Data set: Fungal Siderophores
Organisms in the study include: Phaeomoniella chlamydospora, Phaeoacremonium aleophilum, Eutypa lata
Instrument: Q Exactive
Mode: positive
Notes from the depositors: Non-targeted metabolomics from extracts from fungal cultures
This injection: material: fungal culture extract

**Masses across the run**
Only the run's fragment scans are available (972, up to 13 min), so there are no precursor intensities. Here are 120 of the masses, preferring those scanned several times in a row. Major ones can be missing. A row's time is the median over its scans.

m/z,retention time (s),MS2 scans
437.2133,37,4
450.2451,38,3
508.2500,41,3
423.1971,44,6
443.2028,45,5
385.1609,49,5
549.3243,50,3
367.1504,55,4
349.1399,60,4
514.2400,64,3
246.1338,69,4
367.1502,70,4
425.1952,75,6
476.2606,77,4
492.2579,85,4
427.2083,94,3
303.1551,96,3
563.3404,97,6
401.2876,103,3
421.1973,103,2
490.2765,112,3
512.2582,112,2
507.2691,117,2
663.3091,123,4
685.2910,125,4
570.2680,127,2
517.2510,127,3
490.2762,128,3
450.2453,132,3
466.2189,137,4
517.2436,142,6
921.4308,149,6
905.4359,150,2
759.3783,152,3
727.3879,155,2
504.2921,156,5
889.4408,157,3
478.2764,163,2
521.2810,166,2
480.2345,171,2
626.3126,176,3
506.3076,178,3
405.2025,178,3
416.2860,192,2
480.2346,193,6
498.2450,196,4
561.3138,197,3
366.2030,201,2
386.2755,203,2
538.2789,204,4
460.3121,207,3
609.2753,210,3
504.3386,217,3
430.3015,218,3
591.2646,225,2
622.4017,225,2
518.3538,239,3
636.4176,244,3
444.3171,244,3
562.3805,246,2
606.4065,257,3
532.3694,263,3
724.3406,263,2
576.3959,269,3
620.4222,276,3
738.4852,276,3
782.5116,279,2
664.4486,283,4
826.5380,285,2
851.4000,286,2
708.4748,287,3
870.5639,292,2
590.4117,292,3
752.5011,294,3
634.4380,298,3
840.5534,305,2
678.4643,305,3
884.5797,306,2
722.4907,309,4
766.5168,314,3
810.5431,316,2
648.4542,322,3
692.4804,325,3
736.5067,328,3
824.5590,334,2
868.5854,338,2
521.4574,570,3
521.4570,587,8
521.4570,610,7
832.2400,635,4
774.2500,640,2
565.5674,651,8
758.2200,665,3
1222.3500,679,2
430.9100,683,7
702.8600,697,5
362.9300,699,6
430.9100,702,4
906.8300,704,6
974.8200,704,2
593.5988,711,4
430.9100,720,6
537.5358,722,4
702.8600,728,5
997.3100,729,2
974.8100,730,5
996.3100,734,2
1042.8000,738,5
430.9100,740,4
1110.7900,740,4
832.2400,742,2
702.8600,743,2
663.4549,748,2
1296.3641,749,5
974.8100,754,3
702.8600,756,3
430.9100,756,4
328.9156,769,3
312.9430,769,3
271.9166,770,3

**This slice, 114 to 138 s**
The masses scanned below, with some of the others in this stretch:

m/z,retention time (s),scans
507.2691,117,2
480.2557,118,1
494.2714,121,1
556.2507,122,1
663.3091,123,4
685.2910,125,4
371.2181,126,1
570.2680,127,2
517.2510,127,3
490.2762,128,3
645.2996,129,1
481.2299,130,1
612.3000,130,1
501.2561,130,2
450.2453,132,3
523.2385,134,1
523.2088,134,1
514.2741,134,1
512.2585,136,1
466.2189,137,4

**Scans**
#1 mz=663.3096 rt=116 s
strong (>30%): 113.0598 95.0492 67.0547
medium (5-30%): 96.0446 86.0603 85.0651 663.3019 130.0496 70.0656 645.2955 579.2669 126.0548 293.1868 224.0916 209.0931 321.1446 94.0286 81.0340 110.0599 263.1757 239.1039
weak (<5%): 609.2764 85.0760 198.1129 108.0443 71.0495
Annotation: C28H47N4O14+; most likely C28H46N4O14 as [M+H]+. No structure assigned.
Peak formulas, by exact mass:
- m/z 67.0547 C5H7+
- m/z 70.0656 C4H8N+
- m/z 71.0495 C4H7O+
- m/z 81.0340 C5H5O+
- m/z 85.0651 C5H9O+
- m/z 85.0760 C4H9N2+
- m/z 86.0603 C4H8NO+
- m/z 94.0286 C5H4NO+
- m/z 95.0492 C6H7O+
- m/z 96.0446 C5H6NO+
- m/z 108.0443 C6H6NO+
- m/z 110.0599 C6H8NO+
- m/z 113.0598 C6H9O2+
- m/z 126.0548 C6H8NO2+
- m/z 130.0496 C5H8NO3+
- m/z 198.1129 C10H16NO3+
- m/z 209.0931 C10H13N2O3+
- m/z 224.0916 C11H14NO4+
- m/z 239.1039 C11H15N2O4+
- m/z 263.1757 C15H23N2O2+
- m/z 293.1868 C16H25N2O3+
- m/z 321.1446 C16H21N2O5+
- m/z 609.2764 C28H41N4O11+
- m/z 645.2955 C28H45N4O13+
- m/z 663.3019 C28H47N4O14+ precursor

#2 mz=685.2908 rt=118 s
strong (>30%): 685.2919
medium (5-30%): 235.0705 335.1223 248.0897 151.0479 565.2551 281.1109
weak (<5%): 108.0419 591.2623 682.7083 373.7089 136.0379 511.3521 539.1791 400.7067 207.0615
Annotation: Elutes with scan 1, and together they fit one molecule, C28H46N4O14, as [M+H]+ there and [M+Na]+ here. That would make the ion C28H46N4NaO14+.
Peak formulas, by exact mass:
- m/z 136.0379 C5H7NNaO2+
- m/z 685.2919 C28H46N4NaO14+ precursor

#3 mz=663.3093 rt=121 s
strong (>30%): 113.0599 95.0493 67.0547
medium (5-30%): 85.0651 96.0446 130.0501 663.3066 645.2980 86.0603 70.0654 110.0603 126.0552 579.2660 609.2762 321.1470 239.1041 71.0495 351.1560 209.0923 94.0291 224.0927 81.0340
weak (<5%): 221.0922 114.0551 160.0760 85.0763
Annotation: C28H47N4O14+; most likely C28H46N4O14 as [M+H]+. No structure assigned.
Peak formulas, by exact mass:
- m/z 67.0547 C5H7+
- m/z 70.0654 C4H8N+
- m/z 71.0495 C4H7O+
- m/z 81.0340 C5H5O+
- m/z 85.0651 C5H9O+
- m/z 85.0763 C4H9N2+
- m/z 86.0603 C4H8NO+
- m/z 94.0291 C5H4NO+
- m/z 95.0493 C6H7O+
- m/z 96.0446 C5H6NO+
- m/z 110.0603 C6H8NO+
- m/z 113.0599 C6H9O2+
- m/z 114.0551 C5H8NO2+
- m/z 126.0552 C6H8NO2+
- m/z 130.0501 C5H8NO3+
- m/z 160.0760 C10H10NO+
- m/z 209.0923 C10H13N2O3+
- m/z 221.0922 C11H13N2O3+
- m/z 224.0927 C11H14NO4+
- m/z 239.1041 C11H15N2O4+
- m/z 351.1560 C17H23N2O6+
- m/z 609.2762 C28H41N4O11+
- m/z 645.2980 C28H45N4O13+
- m/z 663.3066 C28H47N4O14+ precursor

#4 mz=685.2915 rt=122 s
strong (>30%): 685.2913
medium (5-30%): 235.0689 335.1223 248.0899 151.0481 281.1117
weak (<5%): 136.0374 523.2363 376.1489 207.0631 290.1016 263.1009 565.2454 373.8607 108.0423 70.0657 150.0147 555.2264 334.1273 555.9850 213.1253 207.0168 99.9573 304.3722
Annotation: Comes out with scan 1, and the two masses fit one molecule, C28H46N4O14, as [M+H]+ there and [M+Na]+ here. So this ion is probably C28H46N4NaO14+.
Peak formulas, by exact mass:
- m/z 70.0657 C4H8N+
- m/z 108.0423 C4H7NNaO+
- m/z 136.0374 C5H7NNaO2+
- m/z 151.0481 C5H8N2NaO2+
- m/z 685.2913 C28H46N4NaO14+ precursor

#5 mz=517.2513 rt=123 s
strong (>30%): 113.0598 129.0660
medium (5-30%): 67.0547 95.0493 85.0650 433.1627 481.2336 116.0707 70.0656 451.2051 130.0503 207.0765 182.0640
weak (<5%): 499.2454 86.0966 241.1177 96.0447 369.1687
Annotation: Ion formula probably C22H37N4O10+. This ion alone may not settle the call.
Peak formulas, by exact mass:
- m/z 67.0547 C5H7+
- m/z 70.0656 C4H8N+
- m/z 85.0650 C5H9O+
- m/z 86.0966 C5H12N+
- m/z 95.0493 C6H7O+
- m/z 96.0447 C5H6NO+
- m/z 113.0598 C6H9O2+
- m/z 116.0707 C5H10NO2+
- m/z 129.0660 C5H9N2O2+
- m/z 130.0503 C5H8NO3+
- m/z 207.0765 C10H11N2O3+
- m/z 241.1177 C11H17N2O4+
- m/z 481.2336 C22H33N4O8+
- m/z 499.2454 C22H35N4O9+

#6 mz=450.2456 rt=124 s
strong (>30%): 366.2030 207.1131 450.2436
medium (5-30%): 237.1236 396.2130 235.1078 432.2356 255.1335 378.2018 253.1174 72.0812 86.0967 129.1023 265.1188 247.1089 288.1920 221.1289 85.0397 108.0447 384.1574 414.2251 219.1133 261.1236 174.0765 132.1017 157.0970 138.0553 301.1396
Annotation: Neutral losses: H2O to 432.2356, 3 H2O to 396.2130. Small ions: 86.0967 C5H12N+, 85.0397 C3H5N2O+, 72.0812 C4H10N+. Formula candidates: C19H36N3O9+ 0.21. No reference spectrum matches.

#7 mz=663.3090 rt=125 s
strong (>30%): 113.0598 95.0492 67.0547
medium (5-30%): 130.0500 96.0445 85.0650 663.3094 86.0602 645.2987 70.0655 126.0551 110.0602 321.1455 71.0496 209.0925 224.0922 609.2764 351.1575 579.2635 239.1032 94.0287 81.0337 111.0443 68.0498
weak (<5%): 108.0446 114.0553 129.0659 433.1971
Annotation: C28H47N4O14+; most likely C28H46N4O14 as [M+H]+. No structure assigned.
Peak formulas, by exact mass:
- m/z 67.0547 C5H7+
- m/z 68.0498 C4H6N+
- m/z 70.0655 C4H8N+
- m/z 71.0496 C4H7O+
- m/z 81.0337 C5H5O+
- m/z 85.0650 C5H9O+
- m/z 86.0602 C4H8NO+
- m/z 94.0287 C5H4NO+
- m/z 95.0492 C6H7O+
- m/z 96.0445 C5H6NO+
- m/z 108.0446 C6H6NO+
- m/z 110.0602 C6H8NO+
- m/z 111.0443 C6H7O2+
- m/z 113.0598 C6H9O2+
- m/z 114.0553 C5H8NO2+
- m/z 126.0551 C6H8NO2+
- m/z 129.0659 C5H9N2O2+
- m/z 130.0500 C5H8NO3+
- m/z 209.0925 C10H13N2O3+
- m/z 224.0922 C11H14NO4+
- m/z 239.1032 C11H15N2O4+
- m/z 321.1455 C16H21N2O5+
- m/z 433.1971 C17H29N4O9+
- m/z 609.2764 C28H41N4O11+
- m/z 645.2987 C28H45N4O13+
- m/z 663.3094 C28H47N4O14+ precursor

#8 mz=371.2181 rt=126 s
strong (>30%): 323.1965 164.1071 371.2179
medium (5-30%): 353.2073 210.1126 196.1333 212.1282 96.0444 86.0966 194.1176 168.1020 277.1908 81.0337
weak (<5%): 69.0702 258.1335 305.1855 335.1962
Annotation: Ion formula probably C18H31N2O6+.
Peak formulas, by exact mass:
- m/z 69.0702 C5H9+
- m/z 81.0337 C5H5O+
- m/z 86.0966 C5H12N+
- m/z 96.0444 C5H6NO+
- m/z 164.1071 C10H14NO+
- m/z 168.1020 C9H14NO2+
- m/z 194.1176 C11H16NO2+
- m/z 196.1333 C11H18NO2+
- m/z 210.1126 C11H16NO3+
- m/z 212.1282 C11H18NO3+
- m/z 258.1335 C12H20NO5+
- m/z 277.1908 C16H25N2O2+
- m/z 305.1855 C17H25N2O3+
- m/z 323.1965 C17H27N2O4+
- m/z 335.1962 C18H27N2O4+
- m/z 353.2073 C18H29N2O5+
- m/z 371.2179 C18H31N2O6+ precursor

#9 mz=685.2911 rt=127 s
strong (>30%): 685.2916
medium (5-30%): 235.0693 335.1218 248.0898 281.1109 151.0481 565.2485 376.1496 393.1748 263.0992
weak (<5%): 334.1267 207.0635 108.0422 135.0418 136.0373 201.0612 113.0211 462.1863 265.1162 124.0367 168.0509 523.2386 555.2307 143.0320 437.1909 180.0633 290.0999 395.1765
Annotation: Comes out with scan 1, and the two masses fit one molecule, C28H46N4O14, as [M+H]+ there and [M+Na]+ here. The ion is then C28H46N4NaO14+.
Peak formulas, by exact mass:
- m/z 108.0422 C4H7NNaO+
- m/z 113.0211 C3H6NaO3+
- m/z 136.0373 C5H7NNaO2+
- m/z 151.0481 C5H8N2NaO2+
- m/z 168.0509 C4H10NO6+
- m/z 523.2386 C22H36N4NaO9+
- m/z 685.2916 C28H46N4NaO14+ precursor

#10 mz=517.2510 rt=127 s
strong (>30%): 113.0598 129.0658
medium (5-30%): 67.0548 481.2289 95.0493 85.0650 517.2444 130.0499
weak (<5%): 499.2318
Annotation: Neutral losses: 2 H2O to 481.2289. Small ions: 67.0548 C5H7+. No formula scored well. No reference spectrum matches.

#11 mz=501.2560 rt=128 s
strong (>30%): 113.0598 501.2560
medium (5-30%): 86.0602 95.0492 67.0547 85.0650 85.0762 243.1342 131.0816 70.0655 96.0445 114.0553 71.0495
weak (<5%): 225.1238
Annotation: Ion formula probably C22H37N4O9+.
Peak formulas, by exact mass:
- m/z 67.0547 C5H7+
- m/z 70.0655 C4H8N+
- m/z 71.0495 C4H7O+
- m/z 85.0650 C5H9O+
- m/z 85.0762 C4H9N2+
- m/z 86.0602 C4H8NO+
- m/z 95.0492 C6H7O+
- m/z 96.0445 C5H6NO+
- m/z 113.0598 C6H9O2+
- m/z 114.0553 C5H8NO2+
- m/z 131.0816 C5H11N2O2+
- m/z 225.1238 C11H17N2O3+
- m/z 243.1342 C11H19N2O4+
- m/z 501.2560 C22H37N4O9+ precursor

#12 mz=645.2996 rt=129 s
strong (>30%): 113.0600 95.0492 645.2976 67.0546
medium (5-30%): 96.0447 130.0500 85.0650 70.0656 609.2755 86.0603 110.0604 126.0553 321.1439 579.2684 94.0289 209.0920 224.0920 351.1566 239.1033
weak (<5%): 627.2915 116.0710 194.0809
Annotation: Ion formula probably C28H45N4O13+.
Peak formulas, by exact mass:
- m/z 67.0546 C5H7+
- m/z 70.0656 C4H8N+
- m/z 85.0650 C5H9O+
- m/z 86.0603 C4H8NO+
- m/z 94.0289 C5H4NO+
- m/z 95.0492 C6H7O+
- m/z 96.0447 C5H6NO+
- m/z 110.0604 C6H8NO+
- m/z 113.0600 C6H9O2+
- m/z 116.0710 C5H10NO2+
- m/z 126.0553 C6H8NO2+
- m/z 130.0500 C5H8NO3+
- m/z 194.0809 C10H12NO3+
- m/z 209.0920 C10H13N2O3+
- m/z 224.0920 C11H14NO4+
- m/z 239.1033 C11H15N2O4+
- m/z 579.2684 C27H39N4O10+
- m/z 609.2755 C28H41N4O11+
- m/z 627.2915 C28H43N4O12+
- m/z 645.2976 C28H45N4O13+ precursor

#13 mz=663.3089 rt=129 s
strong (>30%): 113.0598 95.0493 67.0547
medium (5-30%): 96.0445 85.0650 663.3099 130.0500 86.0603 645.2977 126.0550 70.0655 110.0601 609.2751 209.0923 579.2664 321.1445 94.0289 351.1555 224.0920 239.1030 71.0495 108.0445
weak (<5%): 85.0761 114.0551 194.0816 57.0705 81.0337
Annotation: C28H47N4O14+; most likely C28H46N4O14 as [M+H]+. No structure assigned.
Peak formulas, by exact mass:
- m/z 57.0705 C4H9+
- m/z 67.0547 C5H7+
- m/z 70.0655 C4H8N+
- m/z 71.0495 C4H7O+
- m/z 81.0337 C5H5O+
- m/z 85.0650 C5H9O+
- m/z 85.0761 C4H9N2+
- m/z 86.0603 C4H8NO+
- m/z 94.0289 C5H4NO+
- m/z 95.0493 C6H7O+
- m/z 96.0445 C5H6NO+
- m/z 108.0445 C6H6NO+
- m/z 110.0601 C6H8NO+
- m/z 113.0598 C6H9O2+
- m/z 114.0551 C5H8NO2+
- m/z 126.0550 C6H8NO2+
- m/z 130.0500 C5H8NO3+
- m/z 194.0816 C10H12NO3+
- m/z 209.0923 C10H13N2O3+
- m/z 224.0920 C11H14NO4+
- m/z 239.1030 C11H15N2O4+
- m/z 321.1445 C16H21N2O5+
- m/z 351.1555 C17H23N2O6+
- m/z 609.2751 C28H41N4O11+
- m/z 645.2977 C28H45N4O13+
- m/z 663.3099 C28H47N4O14+ precursor

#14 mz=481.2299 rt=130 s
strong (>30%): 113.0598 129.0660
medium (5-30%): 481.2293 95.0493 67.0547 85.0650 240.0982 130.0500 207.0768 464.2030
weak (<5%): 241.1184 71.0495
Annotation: Ion formula probably C22H33N4O8+. This ion alone may not settle the call.
Peak formulas, by exact mass:
- m/z 67.0547 C5H7+
- m/z 71.0495 C4H7O+
- m/z 85.0650 C5H9O+
- m/z 95.0493 C6H7O+
- m/z 113.0598 C6H9O2+
- m/z 129.0660 C5H9N2O2+
- m/z 130.0500 C5H8NO3+
- m/z 207.0768 C10H11N2O3+
- m/z 240.0982 C10H14N3O4+
- m/z 241.1184 C11H17N2O4+
- m/z 464.2030 C22H30N3O8+
- m/z 481.2293 C22H33N4O8+ precursor

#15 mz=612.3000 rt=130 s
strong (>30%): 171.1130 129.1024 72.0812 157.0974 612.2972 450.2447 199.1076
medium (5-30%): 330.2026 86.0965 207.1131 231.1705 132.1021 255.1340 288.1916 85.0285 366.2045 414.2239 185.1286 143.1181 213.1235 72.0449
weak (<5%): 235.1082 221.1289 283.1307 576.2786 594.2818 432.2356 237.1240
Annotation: Neutral losses: C6H10O5 to 450.2447, C12H20O10 to 288.1916. Small ions: 86.0965 C5H12N+, 85.0285 C4H5O2+, 72.0812 C4H10N+, 72.0449 C3H6NO+. No formula scored well. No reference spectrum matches.

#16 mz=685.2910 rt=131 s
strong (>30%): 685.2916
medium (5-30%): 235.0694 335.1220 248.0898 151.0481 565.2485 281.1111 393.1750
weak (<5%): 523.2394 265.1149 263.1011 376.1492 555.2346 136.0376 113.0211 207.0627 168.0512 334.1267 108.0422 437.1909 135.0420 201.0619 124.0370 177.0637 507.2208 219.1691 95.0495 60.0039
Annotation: This mass peaks at the same time as that of scan 1, and together they fit one molecule, C28H46N4O14, as [M+H]+ there and [M+Na]+ here. So this ion is probably C28H46N4NaO14+.
Peak formulas, by exact mass:
- m/z 95.0495 C6H7O+
- m/z 108.0422 C4H7NNaO+
- m/z 113.0211 C3H6NaO3+
- m/z 135.0420 C6H8NaO2+
- m/z 136.0376 C5H7NNaO2+
- m/z 151.0481 C5H8N2NaO2+
- m/z 168.0512 C4H10NO6+
- m/z 219.1691 C10H23N2O3+
- m/z 685.2916 C28H46N4NaO14+ precursor

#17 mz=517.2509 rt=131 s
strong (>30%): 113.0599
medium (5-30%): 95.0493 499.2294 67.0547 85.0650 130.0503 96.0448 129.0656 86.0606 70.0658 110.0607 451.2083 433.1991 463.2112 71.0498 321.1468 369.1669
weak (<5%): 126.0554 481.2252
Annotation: Ion formula probably C22H37N4O10+. This ion alone may not settle the call.
Peak formulas, by exact mass:
- m/z 67.0547 C5H7+
- m/z 70.0658 C4H8N+
- m/z 71.0498 C4H7O+
- m/z 85.0650 C5H9O+
- m/z 86.0606 C4H8NO+
- m/z 95.0493 C6H7O+
- m/z 96.0448 C5H6NO+
- m/z 110.0607 C6H8NO+
- m/z 113.0599 C6H9O2+
- m/z 126.0554 C6H8NO2+
- m/z 129.0656 C5H9N2O2+
- m/z 130.0503 C5H8NO3+
- m/z 369.1669 C17H25N2O7+

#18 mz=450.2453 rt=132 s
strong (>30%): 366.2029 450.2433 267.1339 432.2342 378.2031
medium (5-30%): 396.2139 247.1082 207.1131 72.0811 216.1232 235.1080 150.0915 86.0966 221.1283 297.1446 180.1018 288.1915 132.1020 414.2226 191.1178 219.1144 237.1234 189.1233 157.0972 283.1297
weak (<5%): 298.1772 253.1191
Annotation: Ion formula probably C19H36N3O9+.
Peak formulas, by exact mass:
- m/z 72.0811 C4H10N+
- m/z 86.0966 C5H12N+
- m/z 132.1020 C6H14NO2+
- m/z 150.0915 C9H12NO+
- m/z 157.0972 C7H13N2O2+
- m/z 180.1018 C10H14NO2+
- m/z 189.1233 C8H17N2O3+
- m/z 191.1178 C11H15N2O+
- m/z 207.1131 C11H15N2O2+
- m/z 216.1232 C10H18NO4+
- m/z 219.1144 C12H15N2O2+
- m/z 221.1283 C12H17N2O2+
- m/z 235.1080 C12H15N2O3+
- m/z 237.1234 C12H17N2O3+
- m/z 247.1082 C13H15N2O3+
- m/z 288.1915 C13H26N3O4+
- m/z 298.1772 C14H24N3O4+
- m/z 366.2029 C18H28N3O5+
- m/z 378.2031 C19H28N3O5+
- m/z 396.2139 C19H30N3O6+
- m/z 414.2226 C19H32N3O7+
- m/z 432.2342 C19H34N3O8+
- m/z 450.2433 C19H36N3O9+ precursor

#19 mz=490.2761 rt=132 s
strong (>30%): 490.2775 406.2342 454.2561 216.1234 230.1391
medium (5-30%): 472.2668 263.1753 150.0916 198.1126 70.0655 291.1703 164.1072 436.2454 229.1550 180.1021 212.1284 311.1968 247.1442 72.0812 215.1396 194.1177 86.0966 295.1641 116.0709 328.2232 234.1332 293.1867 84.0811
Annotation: C22H40N3O9+; most likely C22H39N3O9 as [M+H]+. No structure assigned. This scan alone may not settle the call.
Peak formulas, by exact mass:
- m/z 70.0655 C4H8N+
- m/z 72.0812 C4H10N+
- m/z 84.0811 C5H10N+
- m/z 86.0966 C5H12N+
- m/z 116.0709 C5H10NO2+
- m/z 150.0916 C9H12NO+
- m/z 164.1072 C10H14NO+
- m/z 180.1021 C10H14NO2+
- m/z 194.1177 C11H16NO2+
- m/z 198.1126 C10H16NO3+
- m/z 212.1284 C11H18NO3+
- m/z 215.1396 C10H19N2O3+
- m/z 216.1234 C10H18NO4+
- m/z 229.1550 C11H21N2O3+
- m/z 230.1391 C11H20NO4+
- m/z 234.1332 C10H20NO5+
- m/z 247.1442 C14H19N2O2+
- m/z 263.1753 C15H23N2O2+
- m/z 293.1867 C16H25N2O3+
- m/z 295.1641 C15H23N2O4+
- m/z 311.1968 C16H27N2O4+
- m/z 328.2232 C16H30N3O4+
- m/z 406.2342 C21H32N3O5+
- m/z 436.2454 C22H34N3O6+
- m/z 454.2561 C22H36N3O7+
- m/z 472.2668 C22H38N3O8+
- m/z 490.2775 C22H40N3O9+ precursor

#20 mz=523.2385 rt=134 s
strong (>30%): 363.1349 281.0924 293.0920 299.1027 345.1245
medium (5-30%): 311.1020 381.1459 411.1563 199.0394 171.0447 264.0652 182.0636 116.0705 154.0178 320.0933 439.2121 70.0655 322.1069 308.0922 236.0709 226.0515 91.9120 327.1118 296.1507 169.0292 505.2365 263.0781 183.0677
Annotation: Small ions: 116.0705 C5H10NO2+, 70.0655 C4H8N+. No formula scored well. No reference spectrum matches.

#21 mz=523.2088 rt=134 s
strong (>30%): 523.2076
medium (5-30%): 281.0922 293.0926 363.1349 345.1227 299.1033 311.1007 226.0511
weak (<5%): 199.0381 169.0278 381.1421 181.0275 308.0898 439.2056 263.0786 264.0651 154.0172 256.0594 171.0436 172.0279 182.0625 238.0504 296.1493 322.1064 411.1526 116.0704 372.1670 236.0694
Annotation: Small ions: 116.0704 C5H10NO2+. No formula scored well. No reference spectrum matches.

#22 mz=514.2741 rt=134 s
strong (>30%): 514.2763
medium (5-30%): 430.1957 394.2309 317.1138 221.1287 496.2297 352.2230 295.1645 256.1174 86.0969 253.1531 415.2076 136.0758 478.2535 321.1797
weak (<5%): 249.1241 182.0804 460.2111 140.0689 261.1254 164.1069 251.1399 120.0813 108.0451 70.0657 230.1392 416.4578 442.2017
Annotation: C22H41N3NaO9+; most likely C22H41N3O9 as [M+Na]+. No structure assigned. This ion alone may not settle the call.
Peak formulas, by exact mass:
- m/z 70.0657 C4H8N+
- m/z 86.0969 C5H12N+
- m/z 108.0451 C6H6NO+
- m/z 120.0813 C8H10N+
- m/z 136.0758 C8H10NO+
- m/z 140.0689 C5H11NNaO2+
- m/z 164.1069 C10H14NO+
- m/z 230.1392 C11H20NO4+
- m/z 321.1797 C15H26N2NaO4+
- m/z 442.2017 C19H33NNaO9+
- m/z 514.2763 C22H41N3NaO9+ precursor

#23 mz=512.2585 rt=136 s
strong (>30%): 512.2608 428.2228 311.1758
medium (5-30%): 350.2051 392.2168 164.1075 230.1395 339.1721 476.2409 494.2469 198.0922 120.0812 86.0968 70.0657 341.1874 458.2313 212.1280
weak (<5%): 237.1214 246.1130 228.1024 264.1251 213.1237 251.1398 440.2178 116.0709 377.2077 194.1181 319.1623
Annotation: C22H39N3NaO9+; most likely C22H39N3O9 as [M+Na]+. No structure assigned. This scan alone may not settle the call.
Peak formulas, by exact mass:
- m/z 70.0657 C4H8N+
- m/z 86.0968 C5H12N+
- m/z 116.0709 C5H10NO2+
- m/z 120.0812 C8H10N+
- m/z 164.1075 C10H14NO+
- m/z 194.1181 C11H16NO2+
- m/z 198.0922 C13H12NO+
- m/z 228.1024 C14H14NO2+
- m/z 230.1395 C11H20NO4+
- m/z 237.1214 C10H18N2NaO3+
- m/z 246.1130 C14H16NO3+
- m/z 264.1251 C14H18NO4+
- m/z 311.1758 C19H23N2O2+
- m/z 319.1623 C15H24N2NaO4+
- m/z 339.1721 C20H23N2O3+
- m/z 341.1874 C20H25N2O3+
- m/z 350.2051 C16H29N3NaO4+
- m/z 428.2228 C19H35NNaO8+
- m/z 494.2469 C22H37N3NaO8+
- m/z 512.2608 C22H39N3NaO9+ precursor

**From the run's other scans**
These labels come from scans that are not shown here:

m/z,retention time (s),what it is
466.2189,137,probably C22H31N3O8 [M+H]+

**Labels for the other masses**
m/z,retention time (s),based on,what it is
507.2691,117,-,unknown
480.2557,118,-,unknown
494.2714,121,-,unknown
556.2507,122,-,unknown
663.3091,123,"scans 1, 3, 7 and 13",probably C28H46N4O14 [M+H]+
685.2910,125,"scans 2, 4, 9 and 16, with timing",probably [M+Na]+ of the molecule that gives 663.3091 (C28H46N4O14)
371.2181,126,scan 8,tentatively C18H31N2O6+
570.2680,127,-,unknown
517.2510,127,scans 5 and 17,tentatively C22H37N4O10+
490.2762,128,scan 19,probably C22H39N3O9 [M+H]+
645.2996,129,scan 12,tentatively C28H45N4O13+
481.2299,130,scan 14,tentatively C22H33N4O8+
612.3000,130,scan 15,unknown
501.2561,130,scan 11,tentatively C22H37N4O9+
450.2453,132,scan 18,tentatively C19H36N3O9+
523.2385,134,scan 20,unknown
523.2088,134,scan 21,unknown
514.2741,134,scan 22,probably C22H41N3O9 [M+Na]+
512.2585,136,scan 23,probably C22H39N3O9 [M+Na]+

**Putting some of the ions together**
- At 123 s, 2 masses probably come from one molecule, C28H46N4O14: 663.3091 [M+H]+ and 685.2910 [M+Na]+.